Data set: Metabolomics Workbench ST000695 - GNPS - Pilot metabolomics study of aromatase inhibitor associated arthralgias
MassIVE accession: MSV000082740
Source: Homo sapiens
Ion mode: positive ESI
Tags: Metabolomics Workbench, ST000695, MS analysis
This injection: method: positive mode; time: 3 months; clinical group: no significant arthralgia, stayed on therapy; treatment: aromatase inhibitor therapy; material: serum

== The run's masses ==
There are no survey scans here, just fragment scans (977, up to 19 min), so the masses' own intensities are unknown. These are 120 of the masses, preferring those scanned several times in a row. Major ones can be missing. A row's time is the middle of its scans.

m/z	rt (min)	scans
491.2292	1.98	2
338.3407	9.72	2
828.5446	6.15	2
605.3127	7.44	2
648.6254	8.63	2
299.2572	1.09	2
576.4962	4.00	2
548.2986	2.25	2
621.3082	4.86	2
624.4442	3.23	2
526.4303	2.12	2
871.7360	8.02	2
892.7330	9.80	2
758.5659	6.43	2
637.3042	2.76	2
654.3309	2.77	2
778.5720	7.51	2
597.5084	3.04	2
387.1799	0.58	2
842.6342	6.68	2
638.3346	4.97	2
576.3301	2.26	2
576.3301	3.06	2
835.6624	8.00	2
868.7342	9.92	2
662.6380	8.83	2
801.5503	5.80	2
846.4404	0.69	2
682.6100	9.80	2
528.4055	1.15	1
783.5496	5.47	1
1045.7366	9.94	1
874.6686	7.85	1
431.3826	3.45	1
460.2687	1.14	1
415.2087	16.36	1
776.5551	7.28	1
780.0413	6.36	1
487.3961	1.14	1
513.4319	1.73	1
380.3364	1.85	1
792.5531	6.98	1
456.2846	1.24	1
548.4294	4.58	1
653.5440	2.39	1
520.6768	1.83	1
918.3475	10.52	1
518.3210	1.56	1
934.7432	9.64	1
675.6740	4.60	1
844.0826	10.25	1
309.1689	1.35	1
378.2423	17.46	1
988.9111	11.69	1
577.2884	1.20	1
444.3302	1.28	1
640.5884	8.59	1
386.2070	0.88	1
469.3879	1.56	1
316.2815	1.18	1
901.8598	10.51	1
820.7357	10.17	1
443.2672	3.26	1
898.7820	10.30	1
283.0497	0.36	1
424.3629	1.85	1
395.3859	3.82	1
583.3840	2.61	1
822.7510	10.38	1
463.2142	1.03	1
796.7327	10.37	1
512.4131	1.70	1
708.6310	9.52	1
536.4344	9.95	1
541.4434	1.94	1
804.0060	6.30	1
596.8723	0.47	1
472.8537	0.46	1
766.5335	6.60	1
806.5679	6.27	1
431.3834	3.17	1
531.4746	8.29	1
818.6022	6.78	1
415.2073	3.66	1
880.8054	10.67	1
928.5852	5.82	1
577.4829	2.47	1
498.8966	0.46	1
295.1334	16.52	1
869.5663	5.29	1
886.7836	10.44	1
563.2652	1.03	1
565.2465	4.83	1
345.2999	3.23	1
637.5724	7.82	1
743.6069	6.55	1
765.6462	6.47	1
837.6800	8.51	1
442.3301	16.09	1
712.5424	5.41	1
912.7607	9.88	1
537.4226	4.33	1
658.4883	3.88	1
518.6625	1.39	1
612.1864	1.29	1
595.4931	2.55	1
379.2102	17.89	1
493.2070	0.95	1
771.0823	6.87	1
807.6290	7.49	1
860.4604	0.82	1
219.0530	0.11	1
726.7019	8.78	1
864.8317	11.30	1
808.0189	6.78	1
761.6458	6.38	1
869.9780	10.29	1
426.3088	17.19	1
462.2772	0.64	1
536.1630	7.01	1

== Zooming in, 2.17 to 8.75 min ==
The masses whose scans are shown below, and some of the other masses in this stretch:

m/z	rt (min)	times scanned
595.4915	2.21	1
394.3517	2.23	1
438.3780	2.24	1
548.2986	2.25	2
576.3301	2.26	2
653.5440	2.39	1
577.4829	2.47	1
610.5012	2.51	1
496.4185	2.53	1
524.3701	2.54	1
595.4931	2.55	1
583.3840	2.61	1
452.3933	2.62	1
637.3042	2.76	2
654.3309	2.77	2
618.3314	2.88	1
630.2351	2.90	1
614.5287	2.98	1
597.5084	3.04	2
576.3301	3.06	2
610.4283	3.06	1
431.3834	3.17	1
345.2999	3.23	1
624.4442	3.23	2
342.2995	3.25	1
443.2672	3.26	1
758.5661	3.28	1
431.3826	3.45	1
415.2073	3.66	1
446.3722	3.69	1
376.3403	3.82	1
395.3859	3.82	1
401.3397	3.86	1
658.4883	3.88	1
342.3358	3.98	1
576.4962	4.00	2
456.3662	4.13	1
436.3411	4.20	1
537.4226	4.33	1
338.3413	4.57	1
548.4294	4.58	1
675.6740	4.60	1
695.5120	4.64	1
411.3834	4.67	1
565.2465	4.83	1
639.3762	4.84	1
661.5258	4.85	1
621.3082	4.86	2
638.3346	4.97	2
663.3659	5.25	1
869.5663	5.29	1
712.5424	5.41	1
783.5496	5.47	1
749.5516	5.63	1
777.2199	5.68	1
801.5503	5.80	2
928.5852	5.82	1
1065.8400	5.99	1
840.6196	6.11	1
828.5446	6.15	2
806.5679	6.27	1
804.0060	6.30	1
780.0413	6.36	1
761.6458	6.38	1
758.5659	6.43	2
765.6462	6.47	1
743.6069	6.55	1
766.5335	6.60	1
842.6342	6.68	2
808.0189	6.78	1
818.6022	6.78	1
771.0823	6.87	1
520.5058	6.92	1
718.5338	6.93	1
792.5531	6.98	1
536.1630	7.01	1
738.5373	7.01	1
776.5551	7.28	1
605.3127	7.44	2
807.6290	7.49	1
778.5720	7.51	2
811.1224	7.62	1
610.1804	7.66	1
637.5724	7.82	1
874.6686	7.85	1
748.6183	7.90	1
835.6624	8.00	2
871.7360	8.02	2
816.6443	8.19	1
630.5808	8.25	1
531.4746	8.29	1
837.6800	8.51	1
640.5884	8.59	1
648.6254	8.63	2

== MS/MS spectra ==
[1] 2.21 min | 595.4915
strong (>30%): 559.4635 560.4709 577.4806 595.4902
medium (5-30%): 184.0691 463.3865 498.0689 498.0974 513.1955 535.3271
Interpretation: Best ion formula, uncertain: C36H67O6+.

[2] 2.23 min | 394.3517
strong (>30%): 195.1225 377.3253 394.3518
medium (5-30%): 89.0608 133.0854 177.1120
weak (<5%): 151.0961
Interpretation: Ion C21H48NO5+, likely [M+NH4]+ of C21H44O5; structure open. Likely class: Organooxygen compounds.
Annotated peaks:
195.1225 C8H19O5+
377.3253 C21H45O5+ loss of NH3
394.3518 C21H48NO5+ precursor
Ranked candidates for C21H44O5 [M+NH4]+:
2-[2-[2-(2-tridecoxyethoxy)ethoxy]ethoxy]ethanol, CCCCCCCCCCCCCOCCOCCOCCOCCO (0.26)
2-[2-[2-[2-(11-methyldodecoxy)ethoxy]ethoxy]ethoxy]ethanol, CC(C)CCCCCCCCCCOCCOCCOCCOCCO (0.03)
other (0.71)

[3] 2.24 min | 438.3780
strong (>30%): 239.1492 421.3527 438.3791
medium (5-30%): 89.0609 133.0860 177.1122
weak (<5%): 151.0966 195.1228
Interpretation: Ion C23H52NO6+, likely [M+NH4]+ of C23H48O6; structure open. Likely class: Organooxygen compounds.
Annotated peaks:
239.1492 C10H23O6+
421.3527 C23H49O6+ loss of NH3
438.3791 C23H52NO6+ precursor
Ranked candidates for C23H48O6 [M+NH4]+:
2-[2-[2-[2-(2-tridecoxyethoxy)ethoxy]ethoxy]ethoxy]ethanol, CCCCCCCCCCCCCOCCOCCOCCOCCOCCO (0.20)
CCCCCCCCCCCC(C)OCCOCCOCCOCCOCCO (in silico) (0.08)
CC(C)CC(C)CCCC(C)CCOCCOCCOCCOCCOCCO (0.03)
other (0.69)

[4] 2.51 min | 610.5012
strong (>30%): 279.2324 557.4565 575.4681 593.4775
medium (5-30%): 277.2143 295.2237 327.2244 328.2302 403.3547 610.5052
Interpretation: Ion C36H68NO6+, likely [M+NH4]+ of C36H64O6; structure open.
Annotated peaks:
279.2324 C18H31O2+
557.4565 C36H61O4+ loss of 2 H2O + NH3
575.4681 C36H63O5+ loss of H2O + NH3
593.4775 C36H65O6+ loss of NH3
610.5052 C36H68NO6+ precursor

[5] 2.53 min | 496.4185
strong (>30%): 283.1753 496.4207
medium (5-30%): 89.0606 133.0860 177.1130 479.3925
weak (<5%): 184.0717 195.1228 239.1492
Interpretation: Ion C26H58NO7+, likely [M+NH4]+ of C26H54O7; structure open. Likely class: Organooxygen compounds.
Annotated peaks:
283.1753 C12H27O7+
479.3925 C26H55O7+ loss of NH3
496.4207 C26H58NO7+ precursor

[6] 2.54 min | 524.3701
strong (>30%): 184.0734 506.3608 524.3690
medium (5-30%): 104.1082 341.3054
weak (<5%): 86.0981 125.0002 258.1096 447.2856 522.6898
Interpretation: Lipid: LPC 18:0 (C26H54NO7P, [M+H]+).
Annotated peaks:
104.1082 C5H14NO+
125.0002 C2H6O4P+
184.0734 C5H15NO4P+
258.1096 C8H21NO6P+
341.3054 C21H41O3+
447.2856 C23H44O6P+
506.3608 C26H53NO6P+ loss of H2O
524.3690 C26H55NO7P+ precursor

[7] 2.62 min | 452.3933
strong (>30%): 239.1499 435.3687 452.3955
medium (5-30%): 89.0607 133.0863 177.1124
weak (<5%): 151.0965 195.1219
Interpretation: Ion C24H54NO6+, likely [M+NH4]+ of C24H50O6; structure open. Likely class: Organooxygen compounds.
Annotated peaks:
239.1499 C10H23O6+
435.3687 C24H51O6+ loss of NH3
452.3955 C24H54NO6+ precursor
Ranked candidates for C24H50O6 [M+NH4]+:
CCCCCCCCCCCCCCOCCOCCOCCOCCOCCO (0.43)
CCCCCCCCCCCCC(C)OCCOCCOCCOCCOCCO (in silico) (0.05)
other (0.52)

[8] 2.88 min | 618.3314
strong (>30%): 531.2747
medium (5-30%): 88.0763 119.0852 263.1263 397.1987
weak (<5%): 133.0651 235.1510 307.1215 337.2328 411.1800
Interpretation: Low-mass fragments fit 119.0852 C9H11+, 88.0763 C4H10NO+.

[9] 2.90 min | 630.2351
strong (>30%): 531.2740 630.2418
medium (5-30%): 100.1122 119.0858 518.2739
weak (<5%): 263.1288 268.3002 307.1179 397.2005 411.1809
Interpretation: Low-mass fragments fit 119.0858 C9H11+, 100.1122 C6H14N+.

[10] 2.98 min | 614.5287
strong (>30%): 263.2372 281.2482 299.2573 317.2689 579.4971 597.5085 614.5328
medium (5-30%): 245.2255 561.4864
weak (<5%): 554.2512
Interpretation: The ion is C36H72NO6+.
Annotated peaks:
245.2255 C18H29+
263.2372 C18H31O+
281.2482 C18H33O2+
299.2573 C18H35O3+
317.2689 C18H37O4+
561.4864 C36H65O4+ loss of 2 H2O + NH3
579.4971 C36H67O5+ loss of H2O + NH3
597.5085 C36H69O6+ loss of NH3
614.5328 C36H72NO6+ precursor

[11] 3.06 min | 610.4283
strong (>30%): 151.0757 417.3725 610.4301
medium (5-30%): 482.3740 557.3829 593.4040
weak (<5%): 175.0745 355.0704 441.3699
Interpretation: Ion C34H60NO8+, likely [M+NH4]+ of C34H56O8; structure open. Likely class: Prenol lipids.
Annotated peaks:
151.0757 C9H11O2+
417.3725 C28H49O2+
482.3740 C32H50O3+•
557.3829 C34H53O6+ loss of 2 H2O + NH3
593.4040 C34H57O8+ loss of NH3
610.4301 C34H60NO8+ precursor
Ranked candidates for C34H56O8 [M+NH4]+:
Cc1c(OC2OC(C(=O)O)C(O)C(O)C2O)cc2c(c1C)OC(C)(CCCC(C)CCCC(C)CCCC(C)C)CC2 (in silico) (0.19)
other (0.81)

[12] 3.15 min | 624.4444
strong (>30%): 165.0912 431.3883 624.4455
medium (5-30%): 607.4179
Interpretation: Ion C35H62NO8+, likely [M+NH4]+ of C35H58O8; structure open. Likely class: Prenol lipids.
Annotated peaks:
165.0912 C10H13O2+
431.3883 C29H51O2+
607.4179 C35H59O8+ loss of NH3
624.4455 C35H62NO8+ precursor
Ranked candidates for C35H58O8 [M+NH4]+:
Cc1c(C)c2c(c(C)c1OC1OC(C(=O)O)C(O)C(O)C1O)CCC(C)(CCCC(C)CCCC(C)CCCC(C)C)O2 (in silico) (0.23)
other (0.77)

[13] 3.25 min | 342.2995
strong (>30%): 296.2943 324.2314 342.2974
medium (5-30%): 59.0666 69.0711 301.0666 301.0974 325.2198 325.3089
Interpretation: Mass differences fit CH2O2 to 296.2943. Low-mass fragments fit 69.0711 C5H9+.

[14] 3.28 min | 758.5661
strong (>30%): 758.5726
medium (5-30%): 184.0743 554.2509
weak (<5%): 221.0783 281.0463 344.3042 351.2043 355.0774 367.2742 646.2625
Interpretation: Lipid: PC 34:2 (C42H80NO8P, [M+H]+). Only the total of carbons and double bonds is known.
Annotated peaks:
184.0743 C5H15NO4P+
758.5726 C42H81NO8P+ precursor

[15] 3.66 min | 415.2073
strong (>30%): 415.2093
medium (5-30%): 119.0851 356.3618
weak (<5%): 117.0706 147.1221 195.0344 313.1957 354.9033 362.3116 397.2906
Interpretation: The ion is C22H32NaO6+.
Annotated peaks:
117.0706 C9H9+
119.0851 C9H11+
415.2093 C22H32NaO6+ precursor

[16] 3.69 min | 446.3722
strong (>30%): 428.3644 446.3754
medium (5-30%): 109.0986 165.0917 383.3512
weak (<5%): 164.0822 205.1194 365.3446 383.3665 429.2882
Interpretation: Ion C27H48N3O2+; neutral C27H47N3O2, RDBE 6; structure open.
Annotated peaks:
165.0917 C10H13O2+
428.3644 C27H46N3O+ loss of H2O
446.3754 C27H48N3O2+ precursor

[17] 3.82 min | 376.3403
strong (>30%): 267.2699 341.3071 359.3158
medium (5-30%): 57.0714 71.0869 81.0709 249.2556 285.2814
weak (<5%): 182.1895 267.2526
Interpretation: Ion C21H46NO4+, likely [M+NH4]+ of C21H42O4; structure open. Likely class: Glycerolipids.
Annotated peaks:
81.0709 C6H9+
182.1895 C12H24N+
267.2699 C18H35O+
341.3071 C21H41O3+ loss of H2O + NH3
359.3158 C21H43O4+ loss of NH3

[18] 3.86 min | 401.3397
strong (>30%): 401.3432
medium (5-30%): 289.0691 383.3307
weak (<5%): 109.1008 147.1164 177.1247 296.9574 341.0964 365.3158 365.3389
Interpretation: Ion C27H45O2+, likely [M+H]+ of C27H44O2; structure open. Likely class: Steroids and steroid derivatives.
Annotated peaks:
109.1008 C8H13+
147.1164 C11H15+
383.3307 C27H43O+ loss of H2O
401.3432 C27H45O2+ precursor
Ranked candidates:
alfacalcidol, C=C1C(=CC=C2CCCC3(C)C2CCC3C(C)CCCC(C)C)CC(O)CC1O as [M+H]+ (0.35)
cholesta-5,7-dien-3beta,25-diol, CC(CCCC(C)(C)O)C1CCC2C3=CC=C4CC(O)CCC4(C)C3CCC21C as [M+H]+ (0.08)
7-Dehydrocholesterol 5,6-oxide, CC(C)CCCC(C)C1CCC2C3=CC4OC45CC(O)CCC5(C)C3CCC21C as [M+H]+ (0.06)
cholestan-6-oxo-3,5-diol (LMST01010126), CC(C)CCCC(C)C1CCC2C3CC(=O)C4(O)CC(O)CCC4(C)C3CCC12C as [M+H-H2O]+ (0.05)
other (0.46)

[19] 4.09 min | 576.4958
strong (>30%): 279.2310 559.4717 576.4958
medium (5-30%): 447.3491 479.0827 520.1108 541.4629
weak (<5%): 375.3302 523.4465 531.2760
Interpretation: Ion C36H66NO4+, likely [M+NH4]+ of C36H62O4; structure open.
Annotated peaks:
279.2310 C18H31O2+
447.3491 C28H47O4+
541.4629 C36H61O3+ loss of H2O + NH3
559.4717 C36H63O4+ loss of NH3
576.4958 C36H66NO4+ precursor

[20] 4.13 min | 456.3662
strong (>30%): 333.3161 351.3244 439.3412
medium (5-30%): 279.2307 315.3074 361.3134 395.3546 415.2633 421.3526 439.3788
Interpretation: Ion C26H50NO5+, likely [M+NH4]+ of C26H46O5; structure open.
Annotated peaks:
279.2307 C18H31O2+
315.3074 C23H39+
333.3161 C23H41O+
351.3244 C23H43O2+
395.3546 C25H47O3+ loss of CH3NO2
439.3412 C26H47O5+ loss of NH3
Ranked candidates for C26H46O5 [M+NH4]+:
CCCCCCCCCCCCCCCCCC=C1CC(CO)(COC(C)=O)OC1=O (0.46)
other (0.54)

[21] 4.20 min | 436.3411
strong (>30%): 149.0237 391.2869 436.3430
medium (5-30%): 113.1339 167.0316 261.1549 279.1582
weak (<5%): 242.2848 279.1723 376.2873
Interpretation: Ion C26H46NO4+, likely [M+NH4]+ of C26H42O4; structure open. Likely class: Benzene and substituted derivatives.
Annotated peaks:
149.0237 C8H5O3+
242.2848 C16H36N+
279.1582 C16H23O4+
391.2869 C24H39O4+ loss of C2H7N
436.3430 C26H46NO4+ precursor

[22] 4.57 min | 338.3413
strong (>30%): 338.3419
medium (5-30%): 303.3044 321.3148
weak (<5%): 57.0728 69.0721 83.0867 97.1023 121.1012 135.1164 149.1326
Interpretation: FA 22:1 amide, C22H43NO, [M+H]+ (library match). Class: fatty acid amide.
Annotated peaks:
83.0867 C6H11+
97.1023 C7H13+
121.1012 C9H13+
135.1164 C10H15+
149.1326 C11H17+
303.3044 C22H39+ loss of H2O + NH3
321.3148 C22H41O+ loss of NH3
338.3419 C22H44NO+ precursor

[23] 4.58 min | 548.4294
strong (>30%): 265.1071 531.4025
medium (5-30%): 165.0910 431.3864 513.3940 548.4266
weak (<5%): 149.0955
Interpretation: [M+NH4]+ of C33H54O5: vitamin e succinate, Cc1c(C)c2c(c(C)c1OC(=O)CCC(=O)O)CCC(C)(CCCC(C)CCCC(C)CCCC(C)C)O2, or an isomer much like it. Likely class: Prenol lipids.
Annotated peaks:
165.0910 C10H13O2+
265.1071 C14H17O5+
431.3864 C29H51O2+
513.3940 C33H53O4+ loss of H2O + NH3
531.4025 C33H55O5+ loss of NH3
548.4266 C33H58NO5+ precursor

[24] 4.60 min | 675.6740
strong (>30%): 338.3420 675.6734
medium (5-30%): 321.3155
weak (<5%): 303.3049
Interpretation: Comes out with scan 22, and together they fit one molecule, C22H43NO, as [M+H]+ there and [2M+H]+ here. So this ion is probably C44H87N2O2+.
Annotated peaks:
303.3049 C22H39+
321.3155 C22H41O+
338.3420 C22H44NO+
675.6734 C44H87N2O2+ precursor

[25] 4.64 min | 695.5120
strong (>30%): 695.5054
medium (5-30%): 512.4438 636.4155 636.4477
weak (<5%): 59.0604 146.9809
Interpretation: Ion C37H73N2NaO6P+, likely [M+Na]+ of C37H73N2O6P; structure open. Likely class: Sphingolipids.
Annotated peaks:
59.0604 C2H7N2+
695.5054 C37H73N2NaO6P+ precursor

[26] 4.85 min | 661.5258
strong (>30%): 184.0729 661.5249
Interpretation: Ion C36H74N2O6P+, likely [M+H]+ of C36H73N2O6P; structure open. Likely class: Sphingolipids.
Annotated peaks:
184.0729 C5H15NO4P+
661.5249 C36H74N2O6P+ precursor

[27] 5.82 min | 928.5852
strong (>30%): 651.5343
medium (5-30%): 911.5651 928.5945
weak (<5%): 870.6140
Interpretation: Lipid: PI 40:6 (C49H83O13P, [M+NH4]+).
Annotated peaks:
911.5651 C49H84O13P+ loss of NH3
928.5945 C49H87NO13P+ precursor

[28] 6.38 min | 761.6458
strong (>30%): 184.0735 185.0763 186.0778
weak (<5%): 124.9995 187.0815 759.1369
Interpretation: Level 3: SM 38:0;O2 | C43H89N2O6P | [M+H]+.
Annotated peaks:
184.0735 C5H15NO4P+

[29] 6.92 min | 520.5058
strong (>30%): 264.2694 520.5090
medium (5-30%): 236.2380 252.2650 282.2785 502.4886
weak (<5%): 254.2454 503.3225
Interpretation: Lipid: Cer 18:1;O2/16:0 (C34H67NO3, [M+H-H2O]+).
Annotated peaks:
236.2380 C16H30N+
264.2694 C18H34N+
282.2785 C18H36NO+
520.5090 C34H66NO2+ precursor

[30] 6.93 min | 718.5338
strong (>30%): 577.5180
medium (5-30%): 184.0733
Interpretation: The ion is C39H77NO8P+. Likely class: Glycerophospholipids.
Annotated peaks:
184.0733 C5H15NO4P+
577.5180 C37H69O4+

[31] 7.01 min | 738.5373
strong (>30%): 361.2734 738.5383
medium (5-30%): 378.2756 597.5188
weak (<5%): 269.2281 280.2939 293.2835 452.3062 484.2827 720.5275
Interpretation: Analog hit: PE O-36:5 | [M+H]+ | delta +14.0157 | +CH2. Likely C42H76NO7P, observed as [M+H]+. Probably one more CH2 (methylated form or homolog); the site is not known. The formula is firmer than the structure.
Annotated peaks:
269.2281 C20H29+
293.2835 C20H37O+
361.2734 C23H37O3+
484.2827 C25H43NO6P+
738.5383 C42H77NO7P+ precursor

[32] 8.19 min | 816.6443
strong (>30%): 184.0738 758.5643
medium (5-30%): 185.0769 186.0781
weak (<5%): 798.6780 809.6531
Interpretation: Level 3: PC 38:1 | C46H90NO8P | [M+H]+.
Annotated peaks:
184.0738 C5H15NO4P+

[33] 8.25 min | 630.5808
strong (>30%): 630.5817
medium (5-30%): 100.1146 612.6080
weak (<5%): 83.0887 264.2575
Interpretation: Best ion formula, uncertain: C39H77NNaO3+. Another ion of the same compound would help confirm this.

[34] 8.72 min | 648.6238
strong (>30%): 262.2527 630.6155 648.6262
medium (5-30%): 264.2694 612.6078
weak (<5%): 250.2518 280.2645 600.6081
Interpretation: The ion is C42H82NO3+. Likely class: Sphingolipids.
Annotated peaks:
262.2527 C18H32N+
264.2694 C18H34N+
280.2645 C18H34NO+
612.6078 C42H78NO+ loss of 2 H2O
630.6155 C42H80NO2+ loss of H2O
648.6262 C42H82NO3+ precursor

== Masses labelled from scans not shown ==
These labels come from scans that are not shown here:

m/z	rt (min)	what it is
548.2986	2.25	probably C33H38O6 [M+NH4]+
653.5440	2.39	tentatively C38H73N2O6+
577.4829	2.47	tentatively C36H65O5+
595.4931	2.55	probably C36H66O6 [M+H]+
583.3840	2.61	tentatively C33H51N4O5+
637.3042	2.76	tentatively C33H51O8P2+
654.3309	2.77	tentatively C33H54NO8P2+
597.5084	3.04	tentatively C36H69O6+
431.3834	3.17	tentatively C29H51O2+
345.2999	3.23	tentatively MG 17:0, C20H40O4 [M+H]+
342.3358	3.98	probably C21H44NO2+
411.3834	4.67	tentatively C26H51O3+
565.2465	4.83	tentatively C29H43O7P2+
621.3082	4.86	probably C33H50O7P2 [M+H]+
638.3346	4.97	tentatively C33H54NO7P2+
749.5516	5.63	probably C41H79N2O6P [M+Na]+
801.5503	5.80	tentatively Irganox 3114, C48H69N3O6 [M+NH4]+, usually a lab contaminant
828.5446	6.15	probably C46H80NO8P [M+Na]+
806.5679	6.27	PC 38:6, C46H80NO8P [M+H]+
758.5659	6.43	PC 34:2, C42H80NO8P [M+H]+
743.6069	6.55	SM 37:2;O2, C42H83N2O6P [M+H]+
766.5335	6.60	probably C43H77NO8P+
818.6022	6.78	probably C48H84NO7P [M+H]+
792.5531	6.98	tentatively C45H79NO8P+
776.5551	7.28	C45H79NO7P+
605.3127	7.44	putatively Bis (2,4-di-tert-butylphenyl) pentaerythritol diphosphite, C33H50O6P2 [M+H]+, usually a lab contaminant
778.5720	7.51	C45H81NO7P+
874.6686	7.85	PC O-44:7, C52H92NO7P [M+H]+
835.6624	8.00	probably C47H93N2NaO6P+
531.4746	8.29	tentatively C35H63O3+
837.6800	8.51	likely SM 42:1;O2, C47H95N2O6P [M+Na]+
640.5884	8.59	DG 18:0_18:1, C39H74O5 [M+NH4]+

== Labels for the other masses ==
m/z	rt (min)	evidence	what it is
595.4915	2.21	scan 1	tentatively C36H67O6+
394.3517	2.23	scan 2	probably C21H44O5 [M+NH4]+, in a PEG-type series, so probably a contaminant
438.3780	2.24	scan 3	probably C23H48O6 [M+NH4]+, in a PEG-type series, so probably a contaminant
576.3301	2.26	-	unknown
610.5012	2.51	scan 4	probably C36H64O6 [M+NH4]+
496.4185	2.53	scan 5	probably C26H54O7 [M+NH4]+, in a PEG-type series, so probably a contaminant
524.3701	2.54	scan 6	LPC 18:0, C26H54NO7P [M+H]+
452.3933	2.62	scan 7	probably C24H50O6 [M+NH4]+, in a PEG-type series, so probably a contaminant
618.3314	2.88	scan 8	unknown
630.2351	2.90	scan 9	unknown
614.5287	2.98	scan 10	C36H72NO6+
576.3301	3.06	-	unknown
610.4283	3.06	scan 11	probably C34H56O8 [M+NH4]+
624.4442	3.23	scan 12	probably C35H58O8 [M+NH4]+
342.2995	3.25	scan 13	unknown
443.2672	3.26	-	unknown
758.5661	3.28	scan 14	PC 34:2, C42H80NO8P [M+H]+
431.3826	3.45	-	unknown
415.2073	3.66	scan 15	C22H32NaO6+
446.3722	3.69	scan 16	C27H48N3O2+
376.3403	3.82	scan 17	probably C21H42O4 [M+NH4]+
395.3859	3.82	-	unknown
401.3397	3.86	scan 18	probably C27H44O2 [M+H]+
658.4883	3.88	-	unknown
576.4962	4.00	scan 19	probably C36H62O4 [M+NH4]+
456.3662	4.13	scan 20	probably C26H46O5 [M+NH4]+
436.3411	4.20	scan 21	probably C26H42O4 [M+NH4]+
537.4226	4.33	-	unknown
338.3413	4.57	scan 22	putatively FA 22:1 amide, C22H43NO [M+H]+, usually a lab contaminant
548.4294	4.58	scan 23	vitamin e succinate or an isomer, C33H54O5 [M+NH4]+
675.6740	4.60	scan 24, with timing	probably [2M+H]+ of the molecule that gives 338.3413 (putatively FA 22:1 amide), usually a lab contaminant
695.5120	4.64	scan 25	probably C37H73N2O6P [M+Na]+
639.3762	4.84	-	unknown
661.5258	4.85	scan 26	probably C36H73N2O6P [M+H]+
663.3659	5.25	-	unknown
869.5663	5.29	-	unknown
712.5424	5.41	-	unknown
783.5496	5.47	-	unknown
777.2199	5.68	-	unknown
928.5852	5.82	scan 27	PI 40:6, C49H83O13P [M+NH4]+
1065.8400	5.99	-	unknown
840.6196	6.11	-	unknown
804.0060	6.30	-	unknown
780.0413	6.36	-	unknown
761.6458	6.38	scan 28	SM 38:0;O2, C43H89N2O6P [M+H]+
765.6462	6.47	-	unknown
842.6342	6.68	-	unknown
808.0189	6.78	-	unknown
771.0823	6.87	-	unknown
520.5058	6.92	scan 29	Cer 18:1;O2/16:0, C34H67NO3 [M+H-H2O]+
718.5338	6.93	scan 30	C39H77NO8P+
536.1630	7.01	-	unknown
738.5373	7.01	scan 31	probably C42H76NO7P [M+H]+
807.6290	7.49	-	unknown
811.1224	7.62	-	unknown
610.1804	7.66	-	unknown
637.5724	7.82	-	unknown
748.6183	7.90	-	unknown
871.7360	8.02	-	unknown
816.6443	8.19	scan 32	PC 38:1, C46H90NO8P [M+H]+
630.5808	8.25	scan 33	tentatively C39H77NNaO3+
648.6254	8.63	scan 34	C42H82NO3+

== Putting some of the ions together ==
- At 4.57 min, 2 masses probably come from one molecule, putatively FA 22:1 amide (C22H43NO), usually a lab contaminant: 338.3413 [M+H]+ and 675.6740 [2M+H]+.